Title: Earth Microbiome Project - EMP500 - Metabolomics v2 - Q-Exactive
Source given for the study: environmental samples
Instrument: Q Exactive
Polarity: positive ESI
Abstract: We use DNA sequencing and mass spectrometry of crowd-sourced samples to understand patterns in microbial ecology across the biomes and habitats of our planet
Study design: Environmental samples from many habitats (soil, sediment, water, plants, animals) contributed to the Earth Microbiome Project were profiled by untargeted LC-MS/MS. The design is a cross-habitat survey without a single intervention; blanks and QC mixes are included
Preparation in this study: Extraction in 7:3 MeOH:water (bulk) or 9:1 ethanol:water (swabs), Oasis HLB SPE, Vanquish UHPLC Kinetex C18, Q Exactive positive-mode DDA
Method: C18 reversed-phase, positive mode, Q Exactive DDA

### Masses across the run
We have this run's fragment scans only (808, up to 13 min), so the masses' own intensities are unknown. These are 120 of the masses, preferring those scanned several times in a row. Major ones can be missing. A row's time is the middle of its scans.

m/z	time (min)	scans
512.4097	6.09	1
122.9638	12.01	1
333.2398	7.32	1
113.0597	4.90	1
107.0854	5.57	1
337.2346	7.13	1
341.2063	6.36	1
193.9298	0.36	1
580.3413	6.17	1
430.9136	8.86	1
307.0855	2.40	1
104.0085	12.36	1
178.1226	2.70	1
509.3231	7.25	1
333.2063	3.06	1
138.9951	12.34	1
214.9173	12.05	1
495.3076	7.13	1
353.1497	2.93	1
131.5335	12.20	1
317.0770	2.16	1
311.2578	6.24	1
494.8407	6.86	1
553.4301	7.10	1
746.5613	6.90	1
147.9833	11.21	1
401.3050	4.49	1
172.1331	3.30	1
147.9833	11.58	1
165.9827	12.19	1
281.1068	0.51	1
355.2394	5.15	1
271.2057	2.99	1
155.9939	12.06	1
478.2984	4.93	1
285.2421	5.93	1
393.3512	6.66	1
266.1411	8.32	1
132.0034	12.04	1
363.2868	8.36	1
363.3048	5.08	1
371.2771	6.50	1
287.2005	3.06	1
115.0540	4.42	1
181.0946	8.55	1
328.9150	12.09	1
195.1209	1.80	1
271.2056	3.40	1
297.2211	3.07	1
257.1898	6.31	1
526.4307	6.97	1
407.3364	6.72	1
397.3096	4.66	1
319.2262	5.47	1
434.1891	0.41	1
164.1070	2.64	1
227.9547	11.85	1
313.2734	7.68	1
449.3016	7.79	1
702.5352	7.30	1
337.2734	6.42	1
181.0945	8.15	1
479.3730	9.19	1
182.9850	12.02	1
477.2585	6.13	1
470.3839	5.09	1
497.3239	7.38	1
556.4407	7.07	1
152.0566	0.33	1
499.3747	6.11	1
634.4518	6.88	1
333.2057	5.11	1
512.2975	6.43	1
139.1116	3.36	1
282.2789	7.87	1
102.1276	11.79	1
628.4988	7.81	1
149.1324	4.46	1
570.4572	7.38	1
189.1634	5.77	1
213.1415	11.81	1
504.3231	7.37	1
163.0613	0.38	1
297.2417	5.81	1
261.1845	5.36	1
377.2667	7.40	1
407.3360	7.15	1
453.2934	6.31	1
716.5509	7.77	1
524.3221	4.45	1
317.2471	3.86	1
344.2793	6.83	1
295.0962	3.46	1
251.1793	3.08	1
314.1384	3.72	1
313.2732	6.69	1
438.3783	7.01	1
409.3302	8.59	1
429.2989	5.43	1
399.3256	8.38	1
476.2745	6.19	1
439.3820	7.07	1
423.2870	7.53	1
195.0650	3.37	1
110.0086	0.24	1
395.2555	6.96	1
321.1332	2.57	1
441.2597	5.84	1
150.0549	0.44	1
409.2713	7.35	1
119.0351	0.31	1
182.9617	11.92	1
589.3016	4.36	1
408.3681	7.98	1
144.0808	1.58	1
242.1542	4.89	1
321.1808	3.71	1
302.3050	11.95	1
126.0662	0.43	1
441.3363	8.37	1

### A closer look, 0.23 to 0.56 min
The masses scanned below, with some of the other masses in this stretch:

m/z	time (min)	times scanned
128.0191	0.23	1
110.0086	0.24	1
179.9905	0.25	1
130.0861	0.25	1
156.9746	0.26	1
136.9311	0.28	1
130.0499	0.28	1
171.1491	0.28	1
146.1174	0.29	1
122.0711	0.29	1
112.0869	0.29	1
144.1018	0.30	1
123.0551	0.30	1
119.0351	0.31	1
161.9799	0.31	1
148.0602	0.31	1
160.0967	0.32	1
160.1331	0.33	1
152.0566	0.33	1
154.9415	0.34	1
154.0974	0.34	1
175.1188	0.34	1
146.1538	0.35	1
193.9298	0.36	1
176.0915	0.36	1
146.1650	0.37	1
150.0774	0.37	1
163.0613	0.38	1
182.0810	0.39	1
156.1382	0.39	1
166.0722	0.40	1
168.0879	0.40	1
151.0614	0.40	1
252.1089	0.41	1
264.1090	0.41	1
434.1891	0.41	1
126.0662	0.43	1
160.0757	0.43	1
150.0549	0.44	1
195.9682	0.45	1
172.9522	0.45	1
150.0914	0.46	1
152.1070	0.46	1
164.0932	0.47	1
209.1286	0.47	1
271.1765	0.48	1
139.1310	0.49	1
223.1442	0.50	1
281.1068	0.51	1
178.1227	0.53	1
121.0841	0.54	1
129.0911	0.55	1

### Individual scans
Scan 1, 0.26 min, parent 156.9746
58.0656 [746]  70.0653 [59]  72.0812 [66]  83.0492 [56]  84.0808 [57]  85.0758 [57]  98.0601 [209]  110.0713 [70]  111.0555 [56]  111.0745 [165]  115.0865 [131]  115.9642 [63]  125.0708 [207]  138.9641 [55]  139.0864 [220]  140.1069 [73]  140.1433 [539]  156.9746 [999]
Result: Unassigned.

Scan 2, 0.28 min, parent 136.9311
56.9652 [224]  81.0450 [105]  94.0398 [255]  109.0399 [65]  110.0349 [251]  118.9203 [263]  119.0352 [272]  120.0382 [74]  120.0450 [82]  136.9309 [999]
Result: Losses from the precursor: H2O to 118.9203, HPO3 to 56.9652.

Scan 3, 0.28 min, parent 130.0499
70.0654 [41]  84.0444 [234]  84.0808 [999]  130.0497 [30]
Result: Composition C5H8NO3+; not identified further. Some main peaks are unassigned, so the spectrum may be mixed.

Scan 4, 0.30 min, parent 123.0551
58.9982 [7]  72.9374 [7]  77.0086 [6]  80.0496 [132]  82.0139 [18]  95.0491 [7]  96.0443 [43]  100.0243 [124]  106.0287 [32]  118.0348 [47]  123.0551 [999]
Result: [M+H]+ of C6H6N2O, probably Nicotinamide, NC(=O)c1cccnc1. (p = 0.89). Class: Pyridines and derivatives.
Peak assignments: 80.0496: C5H6N+; 96.0443: C5H6NO+; 106.0287: C6H4NO+; 123.0551: C6H7N2O+ precursor
Ranked candidates for C6H6N2O [M+H]+: Nicotinamide, NC(=O)c1cccnc1, p=0.89; Isonicotinamide, NC(=O)c1ccncc1, p=0.04; other, p=0.07

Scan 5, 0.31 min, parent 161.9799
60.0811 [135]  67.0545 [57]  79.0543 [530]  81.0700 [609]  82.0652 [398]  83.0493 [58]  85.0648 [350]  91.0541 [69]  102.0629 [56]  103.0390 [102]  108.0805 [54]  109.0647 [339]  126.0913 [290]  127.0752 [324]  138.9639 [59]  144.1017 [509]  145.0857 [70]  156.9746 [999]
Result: No annotation.

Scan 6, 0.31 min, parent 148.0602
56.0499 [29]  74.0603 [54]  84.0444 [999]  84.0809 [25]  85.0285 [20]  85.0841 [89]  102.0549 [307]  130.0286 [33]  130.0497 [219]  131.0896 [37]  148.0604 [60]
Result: Level 2: glutamic acid | C5H9NO4 | [M+H]+ | NC(CCC(=O)O)C(=O)O.
Peak assignments: 56.0499: C3H6N+; 84.0444: C4H6NO+; 85.0285: C4H5O2+; 102.0549: C4H8NO2+; 130.0497: C5H8NO3+; 148.0604: C5H10NO4+ precursor

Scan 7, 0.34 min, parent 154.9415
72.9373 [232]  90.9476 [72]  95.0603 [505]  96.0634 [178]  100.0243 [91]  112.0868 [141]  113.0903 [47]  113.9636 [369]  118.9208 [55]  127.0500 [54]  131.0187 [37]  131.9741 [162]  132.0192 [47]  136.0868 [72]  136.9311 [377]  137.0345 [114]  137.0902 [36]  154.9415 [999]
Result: Reads as inorganic or metal-containing ion. A better scan would help confirm this. (p = 0.78)

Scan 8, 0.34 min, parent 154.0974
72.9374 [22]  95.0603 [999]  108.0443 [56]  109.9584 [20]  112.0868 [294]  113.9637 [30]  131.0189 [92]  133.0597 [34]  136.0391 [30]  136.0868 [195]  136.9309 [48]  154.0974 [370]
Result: [M+H]+ of C7H11N3O, probably N-Acetylhistamine, CC(=O)NCCc1c[nH]cn1. (p = 0.86).
Peak assignments: 95.0603: C5H7N2+; 108.0443: C6H6NO+; 112.0868: C5H10N3+; 136.0868: C7H10N3+; 154.0974: C7H12N3O+ precursor
Ranked candidates for C7H11N3O [M+H]+: N-Acetylhistamine, CC(=O)NCCc1c[nH]cn1, p=0.86; other, p=0.14

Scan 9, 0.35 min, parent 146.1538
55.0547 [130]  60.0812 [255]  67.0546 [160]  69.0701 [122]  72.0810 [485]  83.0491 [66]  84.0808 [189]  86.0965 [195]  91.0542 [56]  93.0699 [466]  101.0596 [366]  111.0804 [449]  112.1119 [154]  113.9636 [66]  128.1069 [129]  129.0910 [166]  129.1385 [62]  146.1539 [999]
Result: Tentative composition C8H20NO+.

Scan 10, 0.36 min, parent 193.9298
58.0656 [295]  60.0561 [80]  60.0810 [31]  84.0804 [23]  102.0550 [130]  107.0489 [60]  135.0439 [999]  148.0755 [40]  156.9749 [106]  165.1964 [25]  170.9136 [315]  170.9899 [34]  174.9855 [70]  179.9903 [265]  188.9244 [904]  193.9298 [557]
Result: Reads as inorganic or metal-containing ion. A better scan would help confirm this. (p = 0.78)

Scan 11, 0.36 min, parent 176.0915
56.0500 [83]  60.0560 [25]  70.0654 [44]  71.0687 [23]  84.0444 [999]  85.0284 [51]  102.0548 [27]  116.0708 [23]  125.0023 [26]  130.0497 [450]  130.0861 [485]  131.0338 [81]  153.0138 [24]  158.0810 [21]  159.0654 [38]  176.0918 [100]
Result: [M+H]+ of C7H13NO4, probably Poly(gamma-ethyl L-glutamate), CCOC(=O)CCC(N)C(=O)O. (p = 0.76). Class: Carboxylic acids and derivatives.
Peak assignments: 56.0500: C3H6N+; 70.0654: C4H8N+; 84.0444: C4H6NO+; 85.0284: C4H5O2+; 130.0497: C5H8NO3+; 130.0861: C6H12NO2+; 131.0338: C5H7O4+; 176.0918: C7H14NO4+ precursor
Ranked candidates for C7H13NO4 [M+H]+: Poly(gamma-ethyl L-glutamate), CCOC(=O)CCC(N)C(=O)O, p=0.76; other, p=0.24

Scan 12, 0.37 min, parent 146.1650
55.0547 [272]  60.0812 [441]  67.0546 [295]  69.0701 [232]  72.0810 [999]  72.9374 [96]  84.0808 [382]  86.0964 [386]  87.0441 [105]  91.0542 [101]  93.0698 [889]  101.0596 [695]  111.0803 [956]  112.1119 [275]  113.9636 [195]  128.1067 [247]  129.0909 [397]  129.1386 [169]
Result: [M+H]+ of C7H19N3; best candidate, uncertain: spermidine, NCCCCNCCCN.

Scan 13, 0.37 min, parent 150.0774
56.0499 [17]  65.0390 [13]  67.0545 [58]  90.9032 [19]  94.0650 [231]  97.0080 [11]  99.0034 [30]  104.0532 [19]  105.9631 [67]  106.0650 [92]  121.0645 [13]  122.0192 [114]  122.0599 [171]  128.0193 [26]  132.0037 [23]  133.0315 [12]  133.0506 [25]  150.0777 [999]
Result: Likely formula C6H7N5 ([M+H]+, ion C6H8N5+).

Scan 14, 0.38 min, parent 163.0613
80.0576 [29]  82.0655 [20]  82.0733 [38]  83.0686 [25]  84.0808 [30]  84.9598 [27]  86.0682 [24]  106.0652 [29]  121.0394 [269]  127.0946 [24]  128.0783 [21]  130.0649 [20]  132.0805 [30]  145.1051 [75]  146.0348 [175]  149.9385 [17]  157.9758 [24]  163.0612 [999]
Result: Likely formula C7H6N4O ([M+H]+, ion C7H7N4O+). A better scan would help confirm this. (p = 0.85).
Peak assignments: 121.0394: C6H5N2O+; 146.0348: C7H4N3O+; 163.0612: C7H7N4O+ precursor

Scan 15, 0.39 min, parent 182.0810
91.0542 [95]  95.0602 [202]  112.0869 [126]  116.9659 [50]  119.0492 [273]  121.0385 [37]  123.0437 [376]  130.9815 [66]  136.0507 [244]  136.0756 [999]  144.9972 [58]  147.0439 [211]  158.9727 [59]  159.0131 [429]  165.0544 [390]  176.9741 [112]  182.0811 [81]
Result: [M+H]+ of C9H11NO3, probably Tyrosine, NC(Cc1ccc(O)cc1)C(=O)O. (p = 0.85). Class: Carboxylic acids and derivatives.
Peak assignments: 91.0542: C7H7+ benzyl/tropylium; 119.0492: C8H7O+; 123.0437: C7H7O2+; 136.0756: C8H10NO+ tyrosine immonium; 147.0439: C9H7O2+; 165.0544: C9H9O3+; 182.0811: C9H12NO3+ precursor
Ranked candidates for C9H11NO3 [M+H]+: Tyrosine, NC(Cc1ccc(O)cc1)C(=O)O, p=0.85; other, p=0.15

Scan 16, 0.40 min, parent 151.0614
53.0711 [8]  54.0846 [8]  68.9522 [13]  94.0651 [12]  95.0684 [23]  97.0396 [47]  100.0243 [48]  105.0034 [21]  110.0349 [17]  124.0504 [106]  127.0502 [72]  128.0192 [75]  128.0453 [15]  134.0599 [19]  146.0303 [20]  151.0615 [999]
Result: Tentative composition C6H7N4O+. A better scan would help confirm this.

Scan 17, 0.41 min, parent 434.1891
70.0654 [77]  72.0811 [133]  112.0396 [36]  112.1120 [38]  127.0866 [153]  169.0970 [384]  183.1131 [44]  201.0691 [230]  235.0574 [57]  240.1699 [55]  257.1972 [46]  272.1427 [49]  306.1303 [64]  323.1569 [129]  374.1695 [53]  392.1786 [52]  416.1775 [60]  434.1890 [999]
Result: Likely formula C17H31N5O4S2 ([M+H]+, ion C17H32N5O4S2+). (p = 0.85).
Peak assignments: 70.0654: C4H8N+; 72.0811: C4H10N+; 112.0396: C5H6NO2+; 112.1120: C7H14N+; 127.0866: C6H11N2O+; 169.0970: C8H13N2O2+; 183.1131: C9H15N2O2+; 240.1699: C12H22N3O2+; 257.1972: C12H25N4O2+; 272.1427: C12H22N3O2S+; 306.1303: C12H24N3O2S2+; 323.1569: C12H27N4O2S2+; 392.1786: C15H30N5O3S2+; 416.1775: C17H30N5O3S2+; 434.1890: C17H32N5O4S2+ precursor

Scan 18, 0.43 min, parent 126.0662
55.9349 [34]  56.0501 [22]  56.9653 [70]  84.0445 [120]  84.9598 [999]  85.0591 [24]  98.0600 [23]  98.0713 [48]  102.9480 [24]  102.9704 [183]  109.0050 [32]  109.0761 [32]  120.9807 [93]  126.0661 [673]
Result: Composition C5H8N3O+; not identified further. A better scan would help confirm this. Some main peaks are unassigned, so the spectrum may be mixed.

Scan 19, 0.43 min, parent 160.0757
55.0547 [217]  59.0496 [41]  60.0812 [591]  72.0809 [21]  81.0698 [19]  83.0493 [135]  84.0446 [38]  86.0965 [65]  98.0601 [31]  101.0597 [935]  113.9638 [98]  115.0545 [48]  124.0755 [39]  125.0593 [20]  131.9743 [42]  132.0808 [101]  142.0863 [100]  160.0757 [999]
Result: Likely formula C10H9NO ([M+H]+, ion C10H10NO+).

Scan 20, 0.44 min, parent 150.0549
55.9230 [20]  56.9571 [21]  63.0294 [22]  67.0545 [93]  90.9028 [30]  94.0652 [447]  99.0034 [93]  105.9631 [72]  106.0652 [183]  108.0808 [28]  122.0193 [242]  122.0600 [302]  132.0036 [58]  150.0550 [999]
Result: Composition C8H8NO2+; not identified further. A better scan would help confirm this. (p = 0.98).
Peak assignments: 67.0545: C5H7+; 94.0652: C6H8N+; 106.0652: C7H8N+; 122.0600: C7H8NO+; 150.0550: C8H8NO2+ precursor
Ranked candidates for C8H9NO3 [M+H-H2O]+: Pyridoxal, Cc1ncc(CO)c(C=O)c1O, p=0.22; other, p=0.78

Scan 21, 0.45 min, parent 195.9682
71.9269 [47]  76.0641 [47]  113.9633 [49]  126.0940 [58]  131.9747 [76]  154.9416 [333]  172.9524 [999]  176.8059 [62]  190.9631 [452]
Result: Reads as inorganic or metal-containing ion. (p = 0.80)

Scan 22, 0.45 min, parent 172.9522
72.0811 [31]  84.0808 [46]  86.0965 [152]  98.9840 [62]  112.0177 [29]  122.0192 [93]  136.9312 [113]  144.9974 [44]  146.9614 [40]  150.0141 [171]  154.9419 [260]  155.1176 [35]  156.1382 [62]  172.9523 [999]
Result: Reads as inorganic or metal-containing ion. A better scan would help confirm this. (p = 0.78)

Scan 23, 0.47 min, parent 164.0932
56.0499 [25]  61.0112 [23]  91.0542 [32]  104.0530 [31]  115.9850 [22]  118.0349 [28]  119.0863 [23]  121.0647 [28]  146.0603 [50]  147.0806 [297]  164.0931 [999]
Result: Tentative composition C7H10N5+. A better scan would help confirm this.

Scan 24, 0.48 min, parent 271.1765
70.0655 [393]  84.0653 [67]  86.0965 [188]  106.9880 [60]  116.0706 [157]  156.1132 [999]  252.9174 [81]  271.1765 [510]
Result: Likely formula C12H22N4O3 ([M+H]+, ion C12H23N4O3+). (p = 0.75). Class: Carboxylic acids and derivatives.
Peak assignments: 70.0655: C4H8N+; 86.0965: C5H12N+; 116.0706: C5H10NO2+; 156.1132: C7H14N3O+; 271.1765: C12H23N4O3+ precursor

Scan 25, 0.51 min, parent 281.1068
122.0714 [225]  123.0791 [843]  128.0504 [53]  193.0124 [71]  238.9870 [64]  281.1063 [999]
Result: Tentative composition C12H17N4O2S+. (p = 0.55).
Peak assignments: 122.0714: C6H8N3+; 123.0791: C6H9N3+•; 128.0504: C9H6N+; 281.1063: C12H17N4O2S+ precursor
Ranked candidates for C12H16N4O2S [M+H]+: Cc1ncc(Cn2c(C)c(CCO)sc2=O)c(N)n1, p=0.36; other, p=0.64

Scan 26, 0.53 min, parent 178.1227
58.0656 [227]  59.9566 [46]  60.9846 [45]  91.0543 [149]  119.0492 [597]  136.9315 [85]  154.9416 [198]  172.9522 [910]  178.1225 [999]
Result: Tentative composition C11H16NO+.

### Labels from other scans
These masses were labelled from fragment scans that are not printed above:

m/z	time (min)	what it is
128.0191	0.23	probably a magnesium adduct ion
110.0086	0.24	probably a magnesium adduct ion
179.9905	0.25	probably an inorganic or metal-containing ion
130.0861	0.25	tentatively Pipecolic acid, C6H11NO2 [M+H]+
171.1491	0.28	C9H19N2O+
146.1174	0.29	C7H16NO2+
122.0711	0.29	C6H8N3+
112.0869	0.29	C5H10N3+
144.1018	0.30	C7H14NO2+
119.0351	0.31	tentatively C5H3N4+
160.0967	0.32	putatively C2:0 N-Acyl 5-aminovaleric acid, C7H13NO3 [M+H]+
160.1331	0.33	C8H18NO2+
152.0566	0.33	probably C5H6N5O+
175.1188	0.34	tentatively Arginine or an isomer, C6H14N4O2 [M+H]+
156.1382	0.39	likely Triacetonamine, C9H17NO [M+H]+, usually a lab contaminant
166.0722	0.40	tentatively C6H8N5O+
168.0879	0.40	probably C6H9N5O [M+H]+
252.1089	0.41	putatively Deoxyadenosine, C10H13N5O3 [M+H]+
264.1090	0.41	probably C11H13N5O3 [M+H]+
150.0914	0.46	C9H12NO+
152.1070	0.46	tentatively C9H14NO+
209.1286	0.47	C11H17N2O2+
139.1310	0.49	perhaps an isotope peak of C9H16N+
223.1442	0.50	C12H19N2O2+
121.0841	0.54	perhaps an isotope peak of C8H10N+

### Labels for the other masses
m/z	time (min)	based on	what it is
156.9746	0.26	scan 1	no label
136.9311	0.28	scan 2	no label
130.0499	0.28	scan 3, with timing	probably [M+H-H2O]+ of the molecule that gives 148.0602 (putatively glutamic acid)
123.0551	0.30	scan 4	likely Nicotinamide, C6H6N2O [M+H]+
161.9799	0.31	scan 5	no label
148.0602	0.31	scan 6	putatively glutamic acid, C5H9NO4 [M+H]+
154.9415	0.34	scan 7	probably an inorganic or metal-containing ion
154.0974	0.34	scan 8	likely N-Acetylhistamine, C7H11N3O [M+H]+
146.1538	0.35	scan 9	tentatively C8H20NO+
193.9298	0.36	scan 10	probably an inorganic or metal-containing ion
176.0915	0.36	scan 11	likely Poly(gamma-ethyl L-glutamate), C7H13NO4 [M+H]+
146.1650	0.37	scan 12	tentatively spermidine, C7H19N3 [M+H]+
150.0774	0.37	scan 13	probably C6H7N5 [M+H]+
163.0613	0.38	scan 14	probably C7H6N4O [M+H]+
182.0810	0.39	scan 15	likely Tyrosine, C9H11NO3 [M+H]+
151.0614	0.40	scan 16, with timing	probably [M+H-NH3]+ of the molecule that gives 168.0879 (C6H9N5O)
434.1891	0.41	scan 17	probably C17H31N5O4S2 [M+H]+
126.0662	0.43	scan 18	probably C5H8N3O+ (the spectrum may be mixed)
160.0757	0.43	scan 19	probably C10H9NO [M+H]+
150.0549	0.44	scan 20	probably C8H8NO2+
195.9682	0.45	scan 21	probably an inorganic or metal-containing ion
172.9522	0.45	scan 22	probably an inorganic or metal-containing ion
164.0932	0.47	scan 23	tentatively C7H10N5+
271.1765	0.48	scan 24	probably C12H22N4O3 [M+H]+
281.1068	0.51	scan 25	tentatively C12H17N4O2S+
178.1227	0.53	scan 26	tentatively C11H16NO+
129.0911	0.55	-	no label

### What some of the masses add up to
- At 0.31 min, 2 masses probably come from one molecule, putatively glutamic acid (C5H9NO4): 148.0602 [M+H]+ and 130.0499 [M+H-H2O]+.
- At 0.40 min, 2 masses probably come from one molecule, C6H9N5O: 168.0879 [M+H]+ and 151.0614 [M+H-NH3]+.